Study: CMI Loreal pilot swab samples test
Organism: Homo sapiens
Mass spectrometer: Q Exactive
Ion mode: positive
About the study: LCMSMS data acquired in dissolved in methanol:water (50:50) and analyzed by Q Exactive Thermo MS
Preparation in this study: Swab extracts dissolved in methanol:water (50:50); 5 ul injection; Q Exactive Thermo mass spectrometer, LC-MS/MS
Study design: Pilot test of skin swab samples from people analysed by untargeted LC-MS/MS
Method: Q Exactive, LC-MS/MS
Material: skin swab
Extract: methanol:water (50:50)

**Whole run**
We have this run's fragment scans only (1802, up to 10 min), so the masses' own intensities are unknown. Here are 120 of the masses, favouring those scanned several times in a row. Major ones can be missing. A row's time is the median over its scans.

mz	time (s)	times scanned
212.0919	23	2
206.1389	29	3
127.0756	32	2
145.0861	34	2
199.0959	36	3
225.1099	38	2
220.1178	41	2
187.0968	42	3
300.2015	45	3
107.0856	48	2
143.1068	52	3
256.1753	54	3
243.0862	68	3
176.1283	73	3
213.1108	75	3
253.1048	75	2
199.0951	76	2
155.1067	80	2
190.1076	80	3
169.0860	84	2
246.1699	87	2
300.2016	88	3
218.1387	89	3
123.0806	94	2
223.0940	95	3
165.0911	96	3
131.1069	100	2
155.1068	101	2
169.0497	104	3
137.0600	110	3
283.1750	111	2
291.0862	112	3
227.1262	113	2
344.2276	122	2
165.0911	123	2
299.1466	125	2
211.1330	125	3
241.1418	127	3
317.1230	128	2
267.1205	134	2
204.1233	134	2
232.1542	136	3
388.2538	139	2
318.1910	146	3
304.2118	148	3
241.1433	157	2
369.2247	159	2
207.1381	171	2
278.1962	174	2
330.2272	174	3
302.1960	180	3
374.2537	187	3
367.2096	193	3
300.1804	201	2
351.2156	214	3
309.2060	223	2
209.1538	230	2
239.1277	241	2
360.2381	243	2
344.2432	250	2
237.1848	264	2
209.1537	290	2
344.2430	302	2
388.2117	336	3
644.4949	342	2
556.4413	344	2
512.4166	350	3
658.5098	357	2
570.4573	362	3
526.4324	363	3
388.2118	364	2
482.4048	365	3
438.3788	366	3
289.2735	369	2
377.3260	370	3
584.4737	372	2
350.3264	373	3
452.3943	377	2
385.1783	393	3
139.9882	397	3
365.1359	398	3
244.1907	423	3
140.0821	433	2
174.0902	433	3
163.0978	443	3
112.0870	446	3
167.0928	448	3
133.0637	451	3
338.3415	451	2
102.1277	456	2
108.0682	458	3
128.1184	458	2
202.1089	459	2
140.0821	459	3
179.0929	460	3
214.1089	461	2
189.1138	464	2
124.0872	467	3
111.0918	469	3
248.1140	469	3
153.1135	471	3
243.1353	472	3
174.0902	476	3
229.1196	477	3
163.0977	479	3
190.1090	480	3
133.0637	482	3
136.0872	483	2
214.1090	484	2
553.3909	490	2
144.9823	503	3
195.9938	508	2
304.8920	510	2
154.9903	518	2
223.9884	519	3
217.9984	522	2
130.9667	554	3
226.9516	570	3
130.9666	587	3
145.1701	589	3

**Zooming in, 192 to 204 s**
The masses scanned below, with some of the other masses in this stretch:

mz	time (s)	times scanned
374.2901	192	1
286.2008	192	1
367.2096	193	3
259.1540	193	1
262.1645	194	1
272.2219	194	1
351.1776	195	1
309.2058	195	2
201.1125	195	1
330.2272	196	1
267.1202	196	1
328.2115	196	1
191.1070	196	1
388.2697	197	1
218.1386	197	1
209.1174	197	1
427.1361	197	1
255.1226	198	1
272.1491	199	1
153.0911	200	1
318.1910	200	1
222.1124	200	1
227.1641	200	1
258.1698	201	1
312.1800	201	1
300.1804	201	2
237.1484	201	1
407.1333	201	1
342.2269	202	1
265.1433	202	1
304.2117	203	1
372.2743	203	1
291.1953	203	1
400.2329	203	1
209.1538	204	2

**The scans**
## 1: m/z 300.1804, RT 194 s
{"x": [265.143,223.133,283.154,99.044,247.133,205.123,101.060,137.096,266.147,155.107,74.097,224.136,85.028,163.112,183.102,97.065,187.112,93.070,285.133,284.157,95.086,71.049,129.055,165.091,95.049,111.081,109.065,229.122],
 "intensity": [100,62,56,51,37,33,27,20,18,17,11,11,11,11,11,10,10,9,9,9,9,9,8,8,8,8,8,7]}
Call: The ion is C15H26NO5+. Estimated probability 1.00.
Fragment ions: 283.154 = C15H23O5+; 265.143 = C15H21O4+; 247.133 = C15H19O3+; 229.122 = C15H17O2+; 223.133 = C13H19O3+; 205.123 = C13H17O2+; 187.112 = C13H15O+; 183.102 = C10H15O3+; 165.091 = C10H13O2+; 163.112 = C11H15O+; 155.107 = C9H15O2+; 137.096 = C9H13O+; 129.055 = C6H9O3+; 111.081 = C7H11O+; 109.065 = C7H9O+; 101.060 = C5H9O2+; 99.044 = C5H7O2+; 97.065 = C6H9O+; 95.086 = C7H11+; 95.049 = C6H7O+; 93.070 = C7H9+; 85.028 = C4H5O2+; 71.049 = C4H7O+

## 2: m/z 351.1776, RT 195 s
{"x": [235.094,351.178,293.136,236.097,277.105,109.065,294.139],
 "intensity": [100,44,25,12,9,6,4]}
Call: Likely formula C17H28O6 ([M+Na]+, ion C17H28NaO6+). Estimated probability 0.87.
Fragment ions: 351.178 = C17H28NaO6+ precursor; 293.136 = C14H22NaO5+; 277.105 = C13H18NaO5+; 235.094 = C11H16NaO4+; 109.065 = C7H9O+

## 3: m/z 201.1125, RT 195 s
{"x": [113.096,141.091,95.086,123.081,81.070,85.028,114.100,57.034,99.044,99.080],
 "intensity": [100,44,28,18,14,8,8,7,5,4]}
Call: Likely formula C10H16O4 ([M+H]+, ion C10H17O4+). Estimated probability 0.87.
Fragment ions: 141.091 = C8H13O2+; 123.081 = C8H11O+; 113.096 = C7H13O+; 99.080 = C6H11O+; 99.044 = C5H7O2+; 95.086 = C7H11+; 85.028 = C4H5O2+; 81.070 = C6H9+; 57.034 = C3H5O+

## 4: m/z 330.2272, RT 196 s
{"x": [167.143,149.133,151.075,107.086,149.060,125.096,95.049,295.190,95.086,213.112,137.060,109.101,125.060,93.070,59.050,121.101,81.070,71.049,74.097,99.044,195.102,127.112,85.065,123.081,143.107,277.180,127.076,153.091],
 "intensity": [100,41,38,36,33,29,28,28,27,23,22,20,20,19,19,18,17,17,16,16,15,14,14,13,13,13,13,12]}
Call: The ion is C17H32NO5+. Estimated probability 0.97.
Fragment ions: 295.190 = C17H27O4+; 277.180 = C17H25O3+; 213.112 = C11H17O4+; 167.143 = C11H19O+; 153.091 = C9H13O2+; 151.075 = C9H11O2+; 149.133 = C11H17+; 149.060 = C9H9O2+; 143.107 = C8H15O2+; 137.060 = C8H9O2+; 127.112 = C8H15O+; 127.076 = C7H11O2+; 125.096 = C8H13O+; 125.060 = C7H9O2+; 123.081 = C8H11O+; 121.101 = C9H13+; 109.101 = C8H13+; 107.086 = C8H11+; 99.044 = C5H7O2+; 95.086 = C7H11+; 95.049 = C6H7O+; 93.070 = C7H9+; 85.065 = C5H9O+; 81.070 = C6H9+; 71.049 = C4H7O+; 59.050 = C3H7O+

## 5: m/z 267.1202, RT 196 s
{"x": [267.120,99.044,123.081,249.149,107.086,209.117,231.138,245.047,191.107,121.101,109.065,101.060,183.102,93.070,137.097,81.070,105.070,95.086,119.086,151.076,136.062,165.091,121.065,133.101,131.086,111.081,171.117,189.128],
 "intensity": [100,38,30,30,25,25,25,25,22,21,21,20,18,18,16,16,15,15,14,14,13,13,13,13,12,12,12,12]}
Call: Likely formula C12H20O5 ([M+Na]+, ion C12H20NaO5+). A better scan would help confirm this. Estimated probability 0.72.
Fragment ions: 267.120 = C12H20NaO5+ precursor; 209.117 = C12H17O3+; 191.107 = C12H15O2+; 183.102 = C10H15O3+; 165.091 = C10H13O2+; 151.076 = C9H11O2+; 137.097 = C9H13O+; 133.101 = C10H13+; 131.086 = C10H11+; 123.081 = C8H11O+; 121.101 = C9H13+; 121.065 = C8H9O+; 119.086 = C9H11+; 111.081 = C7H11O+; 109.065 = C7H9O+; 107.086 = C8H11+; 105.070 = C8H9+; 101.060 = C5H9O2+; 99.044 = C5H7O2+; 95.086 = C7H11+; 93.070 = C7H9+; 81.070 = C6H9+

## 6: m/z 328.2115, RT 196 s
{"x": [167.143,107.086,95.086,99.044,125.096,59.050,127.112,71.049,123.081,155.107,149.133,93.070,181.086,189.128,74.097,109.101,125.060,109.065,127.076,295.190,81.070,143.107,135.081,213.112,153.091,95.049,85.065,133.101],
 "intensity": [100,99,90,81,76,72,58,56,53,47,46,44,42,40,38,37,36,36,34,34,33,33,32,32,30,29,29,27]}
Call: Ion formula probably C17H30NO5+. Another ion of the same compound would help confirm this. Estimated probability 0.74.
Fragment ions: 213.112 = C11H17O4+; 181.086 = C10H13O3+; 167.143 = C11H19O+; 155.107 = C9H15O2+; 153.091 = C9H13O2+; 149.133 = C11H17+; 143.107 = C8H15O2+; 135.081 = C9H11O+; 133.101 = C10H13+; 127.112 = C8H15O+; 127.076 = C7H11O2+; 125.096 = C8H13O+; 125.060 = C7H9O2+; 123.081 = C8H11O+; 109.101 = C8H13+; 109.065 = C7H9O+; 107.086 = C8H11+; 99.044 = C5H7O2+; 95.086 = C7H11+; 95.049 = C6H7O+; 93.070 = C7H9+; 85.065 = C5H9O+; 81.070 = C6H9+; 74.097 = C4H12N+; 71.049 = C4H7O+; 59.050 = C3H7O+

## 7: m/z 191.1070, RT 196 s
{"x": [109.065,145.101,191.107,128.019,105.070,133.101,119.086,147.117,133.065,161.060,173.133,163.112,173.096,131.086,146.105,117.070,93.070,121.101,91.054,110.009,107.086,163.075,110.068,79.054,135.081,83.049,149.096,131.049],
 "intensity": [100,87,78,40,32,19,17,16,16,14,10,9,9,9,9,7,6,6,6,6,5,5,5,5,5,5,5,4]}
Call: The ion is C12H15O2+. Possibly formed in the source. Estimated probability 1.00.
Fragment ions: 191.107 = C12H15O2+ precursor; 173.096 = C12H13O+; 163.112 = C11H15O+; 163.075 = C10H11O2+; 161.060 = C10H9O2+; 149.096 = C10H13O+; 147.117 = C11H15+; 145.101 = C11H13+; 135.081 = C9H11O+; 133.101 = C10H13+; 133.065 = C9H9O+; 131.086 = C10H11+; 131.049 = C9H7O+; 121.101 = C9H13+; 119.086 = C9H11+; 117.070 = C9H9+; 109.065 = C7H9O+; 107.086 = C8H11+; 105.070 = C8H9+; 93.070 = C7H9+; 91.054 = C7H7+; 83.049 = C5H7O+; 79.054 = C6H7+

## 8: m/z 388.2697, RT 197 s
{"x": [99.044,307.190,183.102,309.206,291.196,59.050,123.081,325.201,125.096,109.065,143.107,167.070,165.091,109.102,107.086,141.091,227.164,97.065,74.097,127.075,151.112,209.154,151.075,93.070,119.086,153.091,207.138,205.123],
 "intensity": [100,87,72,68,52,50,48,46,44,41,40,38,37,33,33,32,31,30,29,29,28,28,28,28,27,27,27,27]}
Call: Ion formula probably C20H38NO6+. Another ion of the same compound would help confirm this. Estimated probability 0.52.
Fragment ions: 325.201 = C18H29O5+; 309.206 = C18H29O4+; 307.190 = C18H27O4+; 291.196 = C18H27O3+; 227.164 = C13H23O3+; 209.154 = C13H21O2+; 207.138 = C13H19O2+; 205.123 = C13H17O2+; 183.102 = C10H15O3+; 167.070 = C9H11O3+; 165.091 = C10H13O2+; 153.091 = C9H13O2+; 151.112 = C10H15O+; 151.075 = C9H11O2+; 143.107 = C8H15O2+; 141.091 = C8H13O2+; 127.075 = C7H11O2+; 125.096 = C8H13O+; 123.081 = C8H11O+; 119.086 = C9H11+; 109.102 = C8H13+; 109.065 = C7H9O+; 107.086 = C8H11+; 99.044 = C5H7O2+; 97.065 = C6H9O+; 93.070 = C7H9+; 74.097 = C4H12N+; 59.050 = C3H7O+

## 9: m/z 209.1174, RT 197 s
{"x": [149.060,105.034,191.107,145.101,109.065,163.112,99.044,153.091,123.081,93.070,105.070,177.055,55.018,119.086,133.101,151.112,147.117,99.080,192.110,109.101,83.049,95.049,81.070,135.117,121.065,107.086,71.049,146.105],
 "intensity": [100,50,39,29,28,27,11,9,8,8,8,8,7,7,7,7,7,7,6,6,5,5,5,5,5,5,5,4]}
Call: Appears at about the same time as scan 5, and together they fit one molecule, C12H20O5, as [M+Na]+ there and [M+H-2H2O]+ here. That would make the ion C12H17O3+.
Fragment ions: 191.107 = C12H15O2+; 163.112 = C11H15O+; 153.091 = C9H13O2+; 151.112 = C10H15O+; 149.060 = C9H9O2+; 147.117 = C11H15+; 145.101 = C11H13+; 135.117 = C10H15+; 133.101 = C10H13+; 123.081 = C8H11O+; 121.065 = C8H9O+; 119.086 = C9H11+; 109.101 = C8H13+; 109.065 = C7H9O+; 107.086 = C8H11+; 105.070 = C8H9+; 105.034 = C7H5O+; 99.080 = C6H11O+; 99.044 = C5H7O2+; 95.049 = C6H7O+; 93.070 = C7H9+; 83.049 = C5H7O+; 81.070 = C6H9+; 71.049 = C4H7O+; 55.018 = C3H3O+

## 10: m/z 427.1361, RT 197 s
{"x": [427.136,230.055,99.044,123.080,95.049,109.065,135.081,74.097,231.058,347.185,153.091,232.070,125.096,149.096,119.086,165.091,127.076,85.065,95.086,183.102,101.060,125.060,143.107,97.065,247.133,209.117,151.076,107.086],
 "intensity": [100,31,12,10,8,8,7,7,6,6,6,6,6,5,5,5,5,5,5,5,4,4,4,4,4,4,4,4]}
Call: Ion formula probably C21H24NaO8+. A better scan would help confirm this. Estimated probability 0.85.
Fragment ions: 427.136 = C21H24NaO8+ precursor; 247.133 = C15H19O3+; 232.070 = C11H13NaO4+•; 230.055 = C11H11NaO4+•; 209.117 = C12H17O3+; 183.102 = C10H15O3+; 165.091 = C10H13O2+; 153.091 = C9H13O2+; 151.076 = C9H11O2+; 149.096 = C10H13O+; 143.107 = C8H15O2+; 135.081 = C9H11O+; 127.076 = C7H11O2+; 125.096 = C8H13O+; 125.060 = C7H9O2+; 123.080 = C8H11O+; 119.086 = C9H11+; 109.065 = C7H9O+; 107.086 = C8H11+; 101.060 = C5H9O2+; 99.044 = C5H7O2+; 97.065 = C6H9O+; 95.086 = C7H11+; 95.049 = C6H7O+; 85.065 = C5H9O+
Ranked candidates for C21H24O8 [M+Na]+: armaosigenin, COc1cc(C(O)C(CO)Oc2c(OC)cc(C=CC=O)cc2OC)ccc1O (10%); something else (90%)

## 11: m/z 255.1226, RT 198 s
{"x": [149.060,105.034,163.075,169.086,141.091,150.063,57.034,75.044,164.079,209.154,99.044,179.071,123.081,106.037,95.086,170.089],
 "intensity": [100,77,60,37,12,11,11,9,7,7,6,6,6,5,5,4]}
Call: [M+H]+ of C13H18O5; best candidate, uncertain: 2-[2-(2-hydroxyethoxy)ethoxy]ethyl benzoate, O=C(OCCOCCOCCO)c1ccccc1. Estimated probability 0.58. Likely class: Benzene and substituted derivatives.
Fragment ions: 179.071 = C10H11O3+; 169.086 = C9H13O3+; 163.075 = C10H11O2+; 149.060 = C9H9O2+; 141.091 = C8H13O2+; 123.081 = C8H11O+; 105.034 = C7H5O+; 99.044 = C5H7O2+; 95.086 = C7H11+; 75.044 = C3H7O2+; 57.034 = C3H5O+
Ranked candidates for C13H18O5 [M+H]+: 2-[2-(2-hydroxyethoxy)ethoxy]ethyl benzoate, O=C(OCCOCCOCCO)c1ccccc1 (58%); something else (42%)

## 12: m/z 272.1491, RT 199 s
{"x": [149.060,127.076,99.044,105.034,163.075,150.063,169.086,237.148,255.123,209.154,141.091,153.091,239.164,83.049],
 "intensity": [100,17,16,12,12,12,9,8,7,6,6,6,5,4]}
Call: Comes out with scan 11, and together they fit one molecule, C13H18O5, as [M+H]+ there and [M+NH4]+ here. [M+NH4]+ of C13H18O5; best candidate, uncertain: 2-[2-(2-hydroxyethoxy)ethoxy]ethyl benzoate, O=C(OCCOCCOCCO)c1ccccc1. Estimated probability 0.56. Likely class: Benzene and substituted derivatives.
Fragment ions: 255.123 = C13H19O5+; 169.086 = C9H13O3+; 163.075 = C10H11O2+; 153.091 = C9H13O2+; 149.060 = C9H9O2+; 141.091 = C8H13O2+; 127.076 = C7H11O2+; 105.034 = C7H5O+; 99.044 = C5H7O2+; 83.049 = C5H7O+
Ranked candidates for C13H18O5 [M+NH4]+: 2-[2-(2-hydroxyethoxy)ethoxy]ethyl benzoate, O=C(OCCOCCOCCO)c1ccccc1 (56%); something else (44%)

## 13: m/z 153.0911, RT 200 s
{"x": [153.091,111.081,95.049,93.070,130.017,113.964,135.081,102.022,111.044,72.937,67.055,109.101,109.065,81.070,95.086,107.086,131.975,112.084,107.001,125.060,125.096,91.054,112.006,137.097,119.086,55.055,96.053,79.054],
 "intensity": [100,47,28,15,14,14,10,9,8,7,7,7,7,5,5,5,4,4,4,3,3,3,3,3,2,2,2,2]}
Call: Likely formula C9H12O2 ([M+H]+, ion C9H13O2+). Estimated probability 0.89.
Fragment ions: 153.091 = C9H13O2+ precursor; 135.081 = C9H11O+; 125.096 = C8H13O+; 125.060 = C7H9O2+; 111.081 = C7H11O+; 111.044 = C6H7O2+; 109.101 = C8H13+; 109.065 = C7H9O+; 107.086 = C8H11+; 95.086 = C7H11+; 95.049 = C6H7O+; 93.070 = C7H9+; 91.054 = C7H7+; 81.070 = C6H9+; 79.054 = C6H7+; 67.055 = C5H7+; 55.055 = C4H7+

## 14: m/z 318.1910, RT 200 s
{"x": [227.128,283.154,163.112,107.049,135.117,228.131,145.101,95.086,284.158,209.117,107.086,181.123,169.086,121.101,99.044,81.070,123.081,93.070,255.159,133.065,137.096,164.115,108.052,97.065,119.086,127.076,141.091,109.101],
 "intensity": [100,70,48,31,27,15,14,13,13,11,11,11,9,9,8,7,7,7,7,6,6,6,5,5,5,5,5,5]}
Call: Likely formula C15H24O6 ([M+NH4]+, ion C15H28NO6+). Estimated probability 0.96.
Fragment ions: 283.154 = C15H23O5+; 255.159 = C14H23O4+; 227.128 = C12H19O4+; 209.117 = C12H17O3+; 181.123 = C11H17O2+; 169.086 = C9H13O3+; 163.112 = C11H15O+; 145.101 = C11H13+; 141.091 = C8H13O2+; 137.096 = C9H13O+; 135.117 = C10H15+; 133.065 = C9H9O+; 127.076 = C7H11O2+; 123.081 = C8H11O+; 121.101 = C9H13+; 119.086 = C9H11+; 109.101 = C8H13+; 107.086 = C8H11+; 107.049 = C7H7O+; 99.044 = C5H7O2+; 97.065 = C6H9O+; 95.086 = C7H11+; 93.070 = C7H9+; 81.070 = C6H9+

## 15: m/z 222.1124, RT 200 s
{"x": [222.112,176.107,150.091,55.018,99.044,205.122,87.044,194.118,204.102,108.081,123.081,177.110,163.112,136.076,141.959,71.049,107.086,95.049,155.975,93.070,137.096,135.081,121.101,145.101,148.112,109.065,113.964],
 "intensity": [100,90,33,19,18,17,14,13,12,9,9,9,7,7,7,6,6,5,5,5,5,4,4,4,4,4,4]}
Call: Likely formula C12H15NO3 ([M+H]+, ion C12H16NO3+). Estimated probability 0.84.
Fragment ions: 222.112 = C12H16NO3+ precursor; 204.102 = C12H14NO2+; 194.118 = C11H16NO2+; 176.107 = C11H14NO+; 163.112 = C11H15O+; 150.091 = C9H12NO+; 148.112 = C10H14N+; 145.101 = C11H13+; 137.096 = C9H13O+; 136.076 = C8H10NO+; 135.081 = C9H11O+; 123.081 = C8H11O+; 121.101 = C9H13+; 109.065 = C7H9O+; 108.081 = C7H10N+; 107.086 = C8H11+; 99.044 = C5H7O2+; 95.049 = C6H7O+; 93.070 = C7H9+; 87.044 = C4H7O2+; 71.049 = C4H7O+; 55.018 = C3H3O+

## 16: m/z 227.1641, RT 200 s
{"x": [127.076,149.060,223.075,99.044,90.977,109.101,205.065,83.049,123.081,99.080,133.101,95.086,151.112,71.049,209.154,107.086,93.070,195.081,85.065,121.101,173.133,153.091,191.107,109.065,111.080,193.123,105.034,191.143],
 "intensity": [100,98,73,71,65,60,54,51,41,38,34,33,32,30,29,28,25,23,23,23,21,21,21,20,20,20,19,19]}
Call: Likely formula C13H22O3 ([M+H]+, ion C13H23O3+). Estimated probability 0.94.
Fragment ions: 209.154 = C13H21O2+; 193.123 = C12H17O2+; 191.143 = C13H19O+; 173.133 = C13H17+; 153.091 = C9H13O2+; 151.112 = C10H15O+; 133.101 = C10H13+; 127.076 = C7H11O2+; 123.081 = C8H11O+; 121.101 = C9H13+; 111.080 = C7H11O+; 109.101 = C8H13+; 109.065 = C7H9O+; 107.086 = C8H11+; 105.034 = C7H5O+; 99.080 = C6H11O+; 99.044 = C5H7O2+; 95.086 = C7H11+; 93.070 = C7H9+; 85.065 = C5H9O+; 83.049 = C5H7O+; 71.049 = C4H7O+

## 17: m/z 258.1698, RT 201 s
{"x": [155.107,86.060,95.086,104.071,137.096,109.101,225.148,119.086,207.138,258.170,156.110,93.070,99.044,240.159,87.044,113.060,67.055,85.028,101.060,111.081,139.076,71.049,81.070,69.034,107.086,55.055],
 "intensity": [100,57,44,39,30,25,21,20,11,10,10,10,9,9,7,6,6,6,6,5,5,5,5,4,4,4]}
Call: Likely formula C13H23NO4 ([M+H]+, ion C13H24NO4+). Estimated probability 0.87.
Fragment ions: 258.170 = C13H24NO4+ precursor; 240.159 = C13H22NO3+; 155.107 = C9H15O2+; 139.076 = C8H11O2+; 137.096 = C9H13O+; 119.086 = C9H11+; 113.060 = C6H9O2+; 111.081 = C7H11O+; 109.101 = C8H13+; 107.086 = C8H11+; 104.071 = C4H10NO2+; 101.060 = C5H9O2+; 99.044 = C5H7O2+; 95.086 = C7H11+; 93.070 = C7H9+; 87.044 = C4H7O2+; 86.060 = C4H8NO+; 85.028 = C4H5O2+; 81.070 = C6H9+; 71.049 = C4H7O+; 69.034 = C4H5O+; 67.055 = C5H7+; 55.055 = C4H7+

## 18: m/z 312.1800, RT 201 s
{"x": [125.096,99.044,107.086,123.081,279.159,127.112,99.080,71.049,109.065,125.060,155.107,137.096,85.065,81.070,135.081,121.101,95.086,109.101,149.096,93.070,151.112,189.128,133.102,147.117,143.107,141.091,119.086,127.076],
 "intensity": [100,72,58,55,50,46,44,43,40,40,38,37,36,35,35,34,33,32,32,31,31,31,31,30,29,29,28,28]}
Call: The ion is best explained as C16H26NO5+.
Fragment ions: 189.128 = C13H17O+; 155.107 = C9H15O2+; 151.112 = C10H15O+; 149.096 = C10H13O+; 147.117 = C11H15+; 143.107 = C8H15O2+; 141.091 = C8H13O2+; 137.096 = C9H13O+; 135.081 = C9H11O+; 133.102 = C10H13+; 127.112 = C8H15O+; 127.076 = C7H11O2+; 125.096 = C8H13O+; 125.060 = C7H9O2+; 123.081 = C8H11O+; 121.101 = C9H13+; 119.086 = C9H11+; 109.101 = C8H13+; 109.065 = C7H9O+; 107.086 = C8H11+; 99.080 = C6H11O+; 99.044 = C5H7O2+; 95.086 = C7H11+; 93.070 = C7H9+; 85.065 = C5H9O+; 81.070 = C6H9+; 71.049 = C4H7O+

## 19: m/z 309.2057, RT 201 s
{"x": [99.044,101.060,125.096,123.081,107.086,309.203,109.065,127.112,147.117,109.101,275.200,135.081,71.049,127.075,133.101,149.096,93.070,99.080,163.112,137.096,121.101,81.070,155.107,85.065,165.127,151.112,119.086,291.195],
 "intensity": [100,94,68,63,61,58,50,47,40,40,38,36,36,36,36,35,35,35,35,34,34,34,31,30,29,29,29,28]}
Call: The ion is C18H29O4+. Estimated probability 1.00.
Fragment ions: 309.203 = C18H29O4+ precursor; 291.195 = C18H27O3+; 165.127 = C11H17O+; 163.112 = C11H15O+; 155.107 = C9H15O2+; 151.112 = C10H15O+; 149.096 = C10H13O+; 147.117 = C11H15+; 137.096 = C9H13O+; 135.081 = C9H11O+; 133.101 = C10H13+; 127.112 = C8H15O+; 127.075 = C7H11O2+; 125.096 = C8H13O+; 123.081 = C8H11O+; 121.101 = C9H13+; 119.086 = C9H11+; 109.101 = C8H13+; 109.065 = C7H9O+; 107.086 = C8H11+; 101.060 = C5H9O2+; 99.080 = C6H11O+; 99.044 = C5H7O2+; 93.070 = C7H9+; 85.065 = C5H9O+; 81.070 = C6H9+; 71.049 = C4H7O+

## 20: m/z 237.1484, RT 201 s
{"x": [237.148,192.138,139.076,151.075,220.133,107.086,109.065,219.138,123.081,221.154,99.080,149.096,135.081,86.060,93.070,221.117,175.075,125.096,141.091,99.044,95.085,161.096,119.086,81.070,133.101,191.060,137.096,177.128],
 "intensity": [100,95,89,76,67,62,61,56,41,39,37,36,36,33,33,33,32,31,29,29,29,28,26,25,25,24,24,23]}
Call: Likely formula C14H20O3 ([M+H]+, ion C14H21O3+). Estimated probability 0.82.
Fragment ions: 237.148 = C14H21O3+ precursor; 221.117 = C13H17O3+; 219.138 = C14H19O2+; 177.128 = C12H17O+; 175.075 = C11H11O2+; 161.096 = C11H13O+; 151.075 = C9H11O2+; 149.096 = C10H13O+; 141.091 = C8H13O2+; 139.076 = C8H11O2+; 137.096 = C9H13O+; 135.081 = C9H11O+; 133.101 = C10H13+; 125.096 = C8H13O+; 123.081 = C8H11O+; 119.086 = C9H11+; 109.065 = C7H9O+; 107.086 = C8H11+; 99.080 = C6H11O+; 99.044 = C5H7O2+; 95.085 = C7H11+; 93.070 = C7H9+; 81.070 = C6H9+

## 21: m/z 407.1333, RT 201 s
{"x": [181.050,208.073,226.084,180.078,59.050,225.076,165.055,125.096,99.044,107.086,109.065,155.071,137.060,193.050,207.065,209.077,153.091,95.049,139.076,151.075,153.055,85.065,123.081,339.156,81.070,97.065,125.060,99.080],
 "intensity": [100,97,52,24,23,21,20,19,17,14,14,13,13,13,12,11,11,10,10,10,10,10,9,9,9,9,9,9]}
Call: Likely formula C20H22O9 ([M+H]+, ion C20H23O9+). Estimated probability 0.95.
Fragment ions: 226.084 = C11H14O5+•; 225.076 = C11H13O5+; 208.073 = C11H12O4+•; 207.065 = C11H11O4+; 193.050 = C10H9O4+; 181.050 = C9H9O4+; 180.078 = C10H12O3+•; 165.055 = C9H9O3+; 155.071 = C8H11O3+; 153.091 = C9H13O2+; 153.055 = C8H9O3+; 151.075 = C9H11O2+; 139.076 = C8H11O2+; 137.060 = C8H9O2+; 125.096 = C8H13O+; 125.060 = C7H9O2+; 123.081 = C8H11O+; 109.065 = C7H9O+; 107.086 = C8H11+; 99.080 = C6H11O+; 99.044 = C5H7O2+; 97.065 = C6H9O+; 95.049 = C6H7O+; 85.065 = C5H9O+; 81.070 = C6H9+; 59.050 = C3H7O+
Ranked candidates for C20H22O9 [M+H]+: COc1cc(C(=O)C(CO)Oc2c(OC)cc(C=O)cc2OC)cc(OC)c1O (in silico) (13%); something else (87%)

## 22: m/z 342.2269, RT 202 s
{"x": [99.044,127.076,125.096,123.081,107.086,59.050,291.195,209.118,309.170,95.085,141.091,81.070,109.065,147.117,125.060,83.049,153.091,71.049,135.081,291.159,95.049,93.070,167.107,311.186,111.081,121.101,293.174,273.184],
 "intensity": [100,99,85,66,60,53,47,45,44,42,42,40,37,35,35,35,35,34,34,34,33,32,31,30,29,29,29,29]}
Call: The ion is C18H32NO5+. Another ion of the same compound would help confirm this. Estimated probability 0.95.
Fragment ions: 311.186 = C17H27O5+; 293.174 = C17H25O4+; 209.118 = C12H17O3+; 167.107 = C10H15O2+; 153.091 = C9H13O2+; 147.117 = C11H15+; 141.091 = C8H13O2+; 135.081 = C9H11O+; 127.076 = C7H11O2+; 125.096 = C8H13O+; 125.060 = C7H9O2+; 123.081 = C8H11O+; 121.101 = C9H13+; 111.081 = C7H11O+; 109.065 = C7H9O+; 107.086 = C8H11+; 99.044 = C5H7O2+; 95.085 = C7H11+; 95.049 = C6H7O+; 93.070 = C7H9+; 83.049 = C5H7O+; 81.070 = C6H9+; 71.049 = C4H7O+; 59.050 = C3H7O+

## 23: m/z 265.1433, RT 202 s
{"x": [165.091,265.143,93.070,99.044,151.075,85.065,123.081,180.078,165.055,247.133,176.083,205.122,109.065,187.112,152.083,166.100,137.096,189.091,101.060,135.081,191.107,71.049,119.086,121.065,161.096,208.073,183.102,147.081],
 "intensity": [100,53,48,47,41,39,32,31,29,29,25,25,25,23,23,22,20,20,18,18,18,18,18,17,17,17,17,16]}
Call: The ion is C15H21O4+. Estimated probability 1.00.
Fragment ions: 265.143 = C15H21O4+ precursor; 247.133 = C15H19O3+; 208.073 = C11H12O4+•; 205.122 = C13H17O2+; 191.107 = C12H15O2+; 189.091 = C12H13O2+; 187.112 = C13H15O+; 183.102 = C10H15O3+; 180.078 = C10H12O3+•; 176.083 = C11H12O2+•; 165.091 = C10H13O2+; 165.055 = C9H9O3+; 161.096 = C11H13O+; 152.083 = C9H12O2+•; 151.075 = C9H11O2+; 147.081 = C10H11O+; 137.096 = C9H13O+; 135.081 = C9H11O+; 123.081 = C8H11O+; 121.065 = C8H9O+; 119.086 = C9H11+; 109.065 = C7H9O+; 101.060 = C5H9O2+; 99.044 = C5H7O2+; 93.070 = C7H9+; 85.065 = C5H9O+; 71.049 = C4H7O+

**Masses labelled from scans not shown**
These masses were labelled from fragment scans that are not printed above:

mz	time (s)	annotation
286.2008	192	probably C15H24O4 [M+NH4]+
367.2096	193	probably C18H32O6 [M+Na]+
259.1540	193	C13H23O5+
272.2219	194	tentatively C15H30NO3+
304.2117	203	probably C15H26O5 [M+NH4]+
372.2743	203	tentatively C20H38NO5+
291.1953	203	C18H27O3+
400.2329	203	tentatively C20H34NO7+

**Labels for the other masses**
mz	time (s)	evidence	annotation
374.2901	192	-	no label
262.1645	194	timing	probably [M+NH4]+ of the molecule that gives 267.1202 (C12H20O5)
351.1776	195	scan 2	probably C17H28O6 [M+Na]+
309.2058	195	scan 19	C18H29O4+
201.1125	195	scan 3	probably C10H16O4 [M+H]+
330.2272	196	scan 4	C17H32NO5+
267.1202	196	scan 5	probably C12H20O5 [M+Na]+
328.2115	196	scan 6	tentatively C17H30NO5+
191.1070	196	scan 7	C12H15O2+
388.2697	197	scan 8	tentatively C20H38NO6+
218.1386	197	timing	probably [M+NH4]+ of the molecule that gives 201.1125 (C10H16O4)
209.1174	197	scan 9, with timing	probably [M+H-2H2O]+ of the molecule that gives 267.1202 (C12H20O5)
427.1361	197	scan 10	tentatively C21H24NaO8+
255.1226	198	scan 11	tentatively 2-[2-(2-hydroxyethoxy)ethoxy]ethyl benzoate, C13H18O5 [M+H]+, usually a lab contaminant
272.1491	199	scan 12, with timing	probably [M+NH4]+ of the molecule that gives 255.1226 (tentatively 2-[2-(2-hydroxyethoxy)ethoxy]ethyl benzoate), usually a lab contaminant
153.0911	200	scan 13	probably C9H12O2 [M+H]+
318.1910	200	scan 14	probably C15H24O6 [M+NH4]+
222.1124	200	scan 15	probably C12H15NO3 [M+H]+
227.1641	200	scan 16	probably C13H22O3 [M+H]+
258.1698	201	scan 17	probably C13H23NO4 [M+H]+
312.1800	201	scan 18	C16H26NO5+
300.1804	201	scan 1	C15H26NO5+
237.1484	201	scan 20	probably C14H20O3 [M+H]+
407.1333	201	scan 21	probably C20H22O9 [M+H]+
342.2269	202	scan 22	probably C18H32NO5+
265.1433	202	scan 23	C15H21O4+
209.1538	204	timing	probably [M+H-H2O]+ of the molecule that gives 227.1641 (C13H22O3)

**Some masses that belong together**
- At 195 s, 2 masses probably come from one molecule, C10H16O4: 201.1125 [M+H]+ and 218.1386 [M+NH4]+.
- At 196 s, 3 masses probably come from one molecule, C12H20O5: 267.1202 [M+Na]+, 262.1645 [M+NH4]+ and 209.1174 [M+H-2H2O]+.
- At 198 s, 2 masses probably come from one molecule, tentatively 2-[2-(2-hydroxyethoxy)ethoxy]ethyl benzoate (C13H18O5), usually a lab contaminant: 255.1226 [M+H]+ and 272.1491 [M+NH4]+.
- At 200 s, 2 masses probably come from one molecule, C13H22O3: 227.1641 [M+H]+ and 209.1538 [M+H-H2O]+.